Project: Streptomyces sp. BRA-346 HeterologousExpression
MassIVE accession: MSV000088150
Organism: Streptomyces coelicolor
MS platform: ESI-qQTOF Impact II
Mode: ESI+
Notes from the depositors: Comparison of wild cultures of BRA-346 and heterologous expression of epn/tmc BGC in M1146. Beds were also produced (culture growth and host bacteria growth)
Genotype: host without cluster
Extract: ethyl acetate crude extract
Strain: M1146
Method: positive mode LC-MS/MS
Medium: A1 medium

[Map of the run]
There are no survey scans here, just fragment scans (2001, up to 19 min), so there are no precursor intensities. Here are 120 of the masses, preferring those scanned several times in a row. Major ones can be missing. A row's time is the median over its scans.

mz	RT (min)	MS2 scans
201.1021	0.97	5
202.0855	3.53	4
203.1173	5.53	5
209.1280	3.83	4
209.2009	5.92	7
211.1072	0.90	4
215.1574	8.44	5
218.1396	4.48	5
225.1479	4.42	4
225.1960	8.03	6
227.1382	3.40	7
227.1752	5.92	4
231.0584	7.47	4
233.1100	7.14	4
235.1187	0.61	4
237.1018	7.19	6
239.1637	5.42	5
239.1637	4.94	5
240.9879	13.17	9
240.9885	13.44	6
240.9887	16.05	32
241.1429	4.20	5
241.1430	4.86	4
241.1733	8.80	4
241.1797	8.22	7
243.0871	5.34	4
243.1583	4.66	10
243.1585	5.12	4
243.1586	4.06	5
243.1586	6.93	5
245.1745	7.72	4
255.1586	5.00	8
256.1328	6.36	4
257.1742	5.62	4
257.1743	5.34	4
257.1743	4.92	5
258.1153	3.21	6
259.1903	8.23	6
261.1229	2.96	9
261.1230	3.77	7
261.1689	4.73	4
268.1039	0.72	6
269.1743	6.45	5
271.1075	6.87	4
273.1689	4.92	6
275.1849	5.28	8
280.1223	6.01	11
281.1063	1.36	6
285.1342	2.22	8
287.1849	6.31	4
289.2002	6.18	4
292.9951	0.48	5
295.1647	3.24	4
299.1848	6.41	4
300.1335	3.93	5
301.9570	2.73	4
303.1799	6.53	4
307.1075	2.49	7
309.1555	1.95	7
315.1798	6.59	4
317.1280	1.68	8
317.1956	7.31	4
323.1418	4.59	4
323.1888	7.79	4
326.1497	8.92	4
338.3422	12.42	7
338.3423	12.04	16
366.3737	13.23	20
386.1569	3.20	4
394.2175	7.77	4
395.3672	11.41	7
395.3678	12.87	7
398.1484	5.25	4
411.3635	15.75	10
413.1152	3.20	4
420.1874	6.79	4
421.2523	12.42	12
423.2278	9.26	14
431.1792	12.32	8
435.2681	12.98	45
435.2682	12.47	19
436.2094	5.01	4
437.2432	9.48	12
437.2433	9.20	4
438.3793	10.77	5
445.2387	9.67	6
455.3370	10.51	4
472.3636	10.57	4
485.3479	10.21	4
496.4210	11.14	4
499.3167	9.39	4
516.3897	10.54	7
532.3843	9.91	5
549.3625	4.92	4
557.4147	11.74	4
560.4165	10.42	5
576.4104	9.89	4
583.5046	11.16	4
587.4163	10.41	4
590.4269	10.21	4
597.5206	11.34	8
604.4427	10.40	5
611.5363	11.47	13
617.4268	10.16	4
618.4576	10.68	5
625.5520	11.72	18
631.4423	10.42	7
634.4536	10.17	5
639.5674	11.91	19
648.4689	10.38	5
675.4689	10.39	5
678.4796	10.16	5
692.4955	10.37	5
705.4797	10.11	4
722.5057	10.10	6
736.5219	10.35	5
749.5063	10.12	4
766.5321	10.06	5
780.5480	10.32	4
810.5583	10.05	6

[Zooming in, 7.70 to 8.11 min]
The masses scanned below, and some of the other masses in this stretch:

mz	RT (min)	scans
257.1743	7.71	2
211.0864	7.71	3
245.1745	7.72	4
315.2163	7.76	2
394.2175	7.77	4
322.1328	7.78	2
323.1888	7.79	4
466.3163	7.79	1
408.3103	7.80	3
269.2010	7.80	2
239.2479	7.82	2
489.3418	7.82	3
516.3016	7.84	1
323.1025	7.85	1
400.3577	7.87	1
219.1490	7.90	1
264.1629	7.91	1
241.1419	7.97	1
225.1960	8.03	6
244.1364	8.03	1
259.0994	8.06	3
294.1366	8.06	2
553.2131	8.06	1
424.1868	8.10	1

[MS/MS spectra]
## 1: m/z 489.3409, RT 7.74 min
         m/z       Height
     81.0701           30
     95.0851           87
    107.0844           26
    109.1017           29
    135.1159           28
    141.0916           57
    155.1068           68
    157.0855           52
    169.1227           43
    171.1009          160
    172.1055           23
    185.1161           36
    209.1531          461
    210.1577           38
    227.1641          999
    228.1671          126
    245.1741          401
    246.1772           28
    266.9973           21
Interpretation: Ion formula C26H49O8+; adduct and structure open.

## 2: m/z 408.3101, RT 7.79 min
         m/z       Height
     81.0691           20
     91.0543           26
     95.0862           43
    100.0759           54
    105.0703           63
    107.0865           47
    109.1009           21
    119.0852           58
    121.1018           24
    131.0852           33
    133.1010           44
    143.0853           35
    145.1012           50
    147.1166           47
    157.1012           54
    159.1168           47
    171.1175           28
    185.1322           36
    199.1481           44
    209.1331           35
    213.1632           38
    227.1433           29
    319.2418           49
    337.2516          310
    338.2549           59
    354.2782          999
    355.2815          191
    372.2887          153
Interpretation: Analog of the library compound (CC(CCC(=O)OCCN)C1CCC2C3C(O)CC4CC(O)CCC4(C)C3CC(O)C12C); mass difference -44.0262, -C2H4O. 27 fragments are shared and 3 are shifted. That gives C24H41NO4 ([M+H]+). The link is tentative.

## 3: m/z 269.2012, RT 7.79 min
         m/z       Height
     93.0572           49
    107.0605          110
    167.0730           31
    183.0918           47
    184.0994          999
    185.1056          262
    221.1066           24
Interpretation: 6PPD, CC(C)CC(C)Nc1ccc(Nc2ccccc2)cc1; C18H24N2, [M+H]+. No standard was run. Likely class: Organonitrogen compounds.
Candidates for C18H24N2 [M+H]+, with the chance of each:
- 6PPD, CC(C)CC(C)Nc1ccc(Nc2ccccc2)cc1 0.95
- other 0.05

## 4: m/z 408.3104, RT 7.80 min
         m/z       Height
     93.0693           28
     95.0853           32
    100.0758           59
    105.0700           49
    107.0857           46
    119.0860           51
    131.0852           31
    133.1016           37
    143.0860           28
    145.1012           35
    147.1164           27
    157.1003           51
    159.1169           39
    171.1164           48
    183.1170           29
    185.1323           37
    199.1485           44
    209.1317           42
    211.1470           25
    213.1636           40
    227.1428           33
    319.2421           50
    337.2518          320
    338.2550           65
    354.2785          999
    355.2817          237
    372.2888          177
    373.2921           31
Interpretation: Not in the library, but it fragments like a known compound (CC(CCC(=O)OCCN)C1CCC2C3C(O)CC4CC(O)CCC4(C)C3CC(O)C12C) offset by -44.0262 = -C2H4O. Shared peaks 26, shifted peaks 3. That gives C24H41NO4 ([M+H]+). Treat the relationship as a lead only.

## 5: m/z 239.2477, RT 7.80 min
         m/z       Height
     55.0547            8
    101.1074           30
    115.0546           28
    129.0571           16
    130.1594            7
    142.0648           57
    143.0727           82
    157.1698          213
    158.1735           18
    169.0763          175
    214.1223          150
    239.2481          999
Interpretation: Best ion formula, uncertain: C15H31N2+. This spectrum alone may not be enough to confirm it.

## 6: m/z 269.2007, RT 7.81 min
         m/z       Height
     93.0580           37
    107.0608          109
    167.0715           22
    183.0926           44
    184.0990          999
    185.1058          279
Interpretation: 6PPD, CC(C)CC(C)Nc1ccc(Nc2ccccc2)cc1; C18H24N2, [M+H]+. No standard was run.
Candidates for C18H24N2 [M+H]+, with the chance of each:
- 6PPD, CC(C)CC(C)Nc1ccc(Nc2ccccc2)cc1 0.96
- other 0.04

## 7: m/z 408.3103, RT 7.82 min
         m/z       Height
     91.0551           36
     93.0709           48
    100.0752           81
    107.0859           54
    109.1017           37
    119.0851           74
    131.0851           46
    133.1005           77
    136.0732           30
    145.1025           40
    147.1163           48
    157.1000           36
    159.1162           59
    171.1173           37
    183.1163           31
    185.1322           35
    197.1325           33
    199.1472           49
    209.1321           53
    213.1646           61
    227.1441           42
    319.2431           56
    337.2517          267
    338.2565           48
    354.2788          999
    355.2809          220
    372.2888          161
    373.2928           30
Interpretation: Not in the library, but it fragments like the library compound (CC(C)CNC(=O)CCC(C)C1CCC2C3C(O)CC4CC(O)CCC4(C)C3CC(O)C12C) offset by -56.0626 = -C4H8. (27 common, 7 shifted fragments) Ion C24H42NO4+, neutral C24H41NO4. Treat the relationship as a lead only.

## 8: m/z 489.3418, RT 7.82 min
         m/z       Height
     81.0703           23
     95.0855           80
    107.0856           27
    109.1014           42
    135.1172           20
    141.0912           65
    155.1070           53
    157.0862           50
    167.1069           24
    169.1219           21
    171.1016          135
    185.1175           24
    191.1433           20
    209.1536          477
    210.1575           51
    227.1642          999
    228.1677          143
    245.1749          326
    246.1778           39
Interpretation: Ion formula C26H49O8+; adduct and structure open.

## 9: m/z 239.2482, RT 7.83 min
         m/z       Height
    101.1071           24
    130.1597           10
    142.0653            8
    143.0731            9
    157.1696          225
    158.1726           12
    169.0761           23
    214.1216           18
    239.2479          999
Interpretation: Likely formula C15H30N2 ([M+H]+, ion C15H31N2+). Likely class: Organonitrogen compounds.
Candidates for C15H30N2 [M+H]+, with the chance of each:
- CCCCN(C=NC1CCCCC1)CCCC (in silico) 0.18
- other 0.82

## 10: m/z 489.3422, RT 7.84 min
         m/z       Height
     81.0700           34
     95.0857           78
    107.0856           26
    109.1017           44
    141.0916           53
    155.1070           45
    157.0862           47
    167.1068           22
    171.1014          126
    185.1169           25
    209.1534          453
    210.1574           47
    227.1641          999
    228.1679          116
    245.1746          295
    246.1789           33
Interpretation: Ion formula C26H49O8+; adduct and structure open.

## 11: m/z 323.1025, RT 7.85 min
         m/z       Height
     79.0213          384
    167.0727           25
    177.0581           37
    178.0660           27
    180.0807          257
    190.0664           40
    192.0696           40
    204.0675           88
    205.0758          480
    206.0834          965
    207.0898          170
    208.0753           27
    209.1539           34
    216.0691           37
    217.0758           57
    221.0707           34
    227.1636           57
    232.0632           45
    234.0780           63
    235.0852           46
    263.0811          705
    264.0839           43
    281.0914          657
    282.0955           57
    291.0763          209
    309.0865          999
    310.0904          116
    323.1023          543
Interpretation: Likely formula C18H14N2O4 ([M+H]+, ion C18H15N2O4+).
Candidates for C18H14N2O4 [M+H]+, with the chance of each:
- COC(=O)c1cc2c([nH]c3ccccc32)c(-c2ccc(CO)o2)n1 0.48
- other 0.52

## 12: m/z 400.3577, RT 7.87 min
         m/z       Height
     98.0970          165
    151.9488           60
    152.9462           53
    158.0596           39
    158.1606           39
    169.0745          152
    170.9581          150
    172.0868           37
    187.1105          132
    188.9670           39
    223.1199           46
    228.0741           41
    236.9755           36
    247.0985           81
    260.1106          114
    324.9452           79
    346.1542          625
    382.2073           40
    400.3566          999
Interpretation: By mass alone: 172.0868 C10H10N3+, 98.0970 C6H12N+. No confident formula. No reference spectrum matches.

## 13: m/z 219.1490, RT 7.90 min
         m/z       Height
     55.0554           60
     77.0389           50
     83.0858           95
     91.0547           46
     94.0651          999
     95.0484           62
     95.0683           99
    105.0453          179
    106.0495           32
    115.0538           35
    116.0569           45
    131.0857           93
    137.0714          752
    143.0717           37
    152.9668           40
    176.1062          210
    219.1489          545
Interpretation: [M+H]+ of C13H18N2O, probably 1-cyclohexyl-3-phenylurea, O=C(Nc1ccccc1)NC1CCCCC1. Likely class: Benzene and substituted derivatives.
Candidates for C13H18N2O [M+H]+, with the chance of each:
- 1-cyclohexyl-3-phenylurea, O=C(Nc1ccccc1)NC1CCCCC1 0.73
- other 0.27

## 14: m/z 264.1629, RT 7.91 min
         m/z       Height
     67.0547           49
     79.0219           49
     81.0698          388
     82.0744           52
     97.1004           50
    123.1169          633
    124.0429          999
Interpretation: Likely formula C12H25NO3S ([M+H]+, ion C12H26NO3S+).

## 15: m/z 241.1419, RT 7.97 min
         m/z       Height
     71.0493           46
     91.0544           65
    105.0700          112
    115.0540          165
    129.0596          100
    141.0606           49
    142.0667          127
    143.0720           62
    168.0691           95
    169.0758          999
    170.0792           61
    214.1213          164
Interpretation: By mass alone: 105.0700 C8H9+, 91.0544 C7H7+. No confident formula. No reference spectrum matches.

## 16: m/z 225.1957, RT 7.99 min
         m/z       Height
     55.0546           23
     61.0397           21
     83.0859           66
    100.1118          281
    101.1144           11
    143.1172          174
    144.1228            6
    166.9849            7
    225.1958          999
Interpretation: Dicyclohexylurea, O=C(NC1CCCCC1)NC1CCCCC1; C13H24N2O, [M+H]+. No standard was run. Likely class: Organic carbonic acids and derivatives.
Candidates for C13H24N2O [M+H]+, with the chance of each:
- Dicyclohexylurea, O=C(NC1CCCCC1)NC1CCCCC1 0.98
- other 0.02

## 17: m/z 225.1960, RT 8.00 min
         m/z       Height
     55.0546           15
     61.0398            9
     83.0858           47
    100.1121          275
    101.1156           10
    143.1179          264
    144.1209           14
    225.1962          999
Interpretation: Dicyclohexylurea, O=C(NC1CCCCC1)NC1CCCCC1; C13H24N2O, [M+H]+. No standard was run.
Candidates for C13H24N2O [M+H]+, with the chance of each:
- Dicyclohexylurea, O=C(NC1CCCCC1)NC1CCCCC1 0.96
- other 0.04

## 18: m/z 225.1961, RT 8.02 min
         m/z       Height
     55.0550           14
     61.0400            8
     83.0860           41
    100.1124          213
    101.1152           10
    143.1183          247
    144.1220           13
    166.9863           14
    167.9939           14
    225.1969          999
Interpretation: Dicyclohexylurea, O=C(NC1CCCCC1)NC1CCCCC1; C13H24N2O, [M+H]+. No standard was run. Likely class: Organic carbonic acids and derivatives.
Candidates for C13H24N2O [M+H]+, with the chance of each:
- Dicyclohexylurea, O=C(NC1CCCCC1)NC1CCCCC1 0.95
- other 0.05

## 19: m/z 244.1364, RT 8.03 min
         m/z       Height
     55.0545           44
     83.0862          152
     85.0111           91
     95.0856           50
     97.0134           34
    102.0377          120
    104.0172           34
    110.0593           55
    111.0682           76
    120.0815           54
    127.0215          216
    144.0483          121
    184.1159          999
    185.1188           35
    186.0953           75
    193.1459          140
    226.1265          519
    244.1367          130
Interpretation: Best ion formula, uncertain: C12H22NO2S+.

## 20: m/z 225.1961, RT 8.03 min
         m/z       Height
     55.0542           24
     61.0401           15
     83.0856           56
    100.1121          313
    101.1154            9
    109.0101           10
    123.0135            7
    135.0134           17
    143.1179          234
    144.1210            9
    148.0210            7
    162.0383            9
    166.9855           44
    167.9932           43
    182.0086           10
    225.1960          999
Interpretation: Dicyclohexylurea, O=C(NC1CCCCC1)NC1CCCCC1; C13H24N2O, [M+H]+. No standard was run. Likely class: Organic carbonic acids and derivatives.
Candidates for C13H24N2O [M+H]+, with the chance of each:
- Dicyclohexylurea, O=C(NC1CCCCC1)NC1CCCCC1 0.95
- other 0.05

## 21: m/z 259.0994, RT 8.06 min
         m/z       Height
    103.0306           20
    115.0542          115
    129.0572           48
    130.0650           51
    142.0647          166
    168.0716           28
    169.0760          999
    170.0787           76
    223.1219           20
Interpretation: Level 4: C15H15ClN2 | [M+H]+.

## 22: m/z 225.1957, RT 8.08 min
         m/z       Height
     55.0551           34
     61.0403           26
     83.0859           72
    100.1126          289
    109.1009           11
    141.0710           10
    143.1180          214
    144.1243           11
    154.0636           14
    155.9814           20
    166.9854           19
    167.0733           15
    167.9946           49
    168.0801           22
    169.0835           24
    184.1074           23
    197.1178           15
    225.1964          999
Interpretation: Dicyclohexylurea, O=C(NC1CCCCC1)NC1CCCCC1; C13H24N2O, [M+H]+. No standard was run. Likely class: Organic carbonic acids and derivatives. A better scan would help confirm this.
Candidates for C13H24N2O [M+H]+, with the chance of each:
- Dicyclohexylurea, O=C(NC1CCCCC1)NC1CCCCC1 0.93
- other 0.07

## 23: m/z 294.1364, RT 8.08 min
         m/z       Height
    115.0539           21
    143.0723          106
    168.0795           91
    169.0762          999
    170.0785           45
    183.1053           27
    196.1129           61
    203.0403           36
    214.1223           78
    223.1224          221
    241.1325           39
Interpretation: Tentative formulas, best first: C14H21N3O2P+, score 0.21. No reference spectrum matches.

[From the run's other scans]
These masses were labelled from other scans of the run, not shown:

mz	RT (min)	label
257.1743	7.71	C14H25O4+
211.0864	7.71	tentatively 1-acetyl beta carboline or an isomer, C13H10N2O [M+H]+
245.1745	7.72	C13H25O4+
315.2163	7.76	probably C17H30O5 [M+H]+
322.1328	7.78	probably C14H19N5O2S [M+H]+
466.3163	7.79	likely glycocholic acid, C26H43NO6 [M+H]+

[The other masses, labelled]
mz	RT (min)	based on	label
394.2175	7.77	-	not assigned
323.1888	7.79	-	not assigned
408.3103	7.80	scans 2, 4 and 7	probably C24H41NO4 [M+H]+
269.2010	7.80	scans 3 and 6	6PPD, C18H24N2 [M+H]+, usually a lab contaminant
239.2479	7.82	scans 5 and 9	probably C15H30N2 [M+H]+
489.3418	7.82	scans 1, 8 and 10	C26H49O8+
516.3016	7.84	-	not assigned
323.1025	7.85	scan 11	probably C18H14N2O4 [M+H]+
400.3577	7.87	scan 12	not assigned
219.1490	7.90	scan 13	likely 1-cyclohexyl-3-phenylurea, C13H18N2O [M+H]+
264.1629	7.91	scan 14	probably C12H25NO3S [M+H]+
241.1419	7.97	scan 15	not assigned
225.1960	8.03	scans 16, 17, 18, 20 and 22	Dicyclohexylurea, C13H24N2O [M+H]+, usually a lab contaminant
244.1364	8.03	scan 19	tentatively C12H22NO2S+
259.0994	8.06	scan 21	probably C15H15ClN2 [M+H]+
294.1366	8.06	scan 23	not assigned
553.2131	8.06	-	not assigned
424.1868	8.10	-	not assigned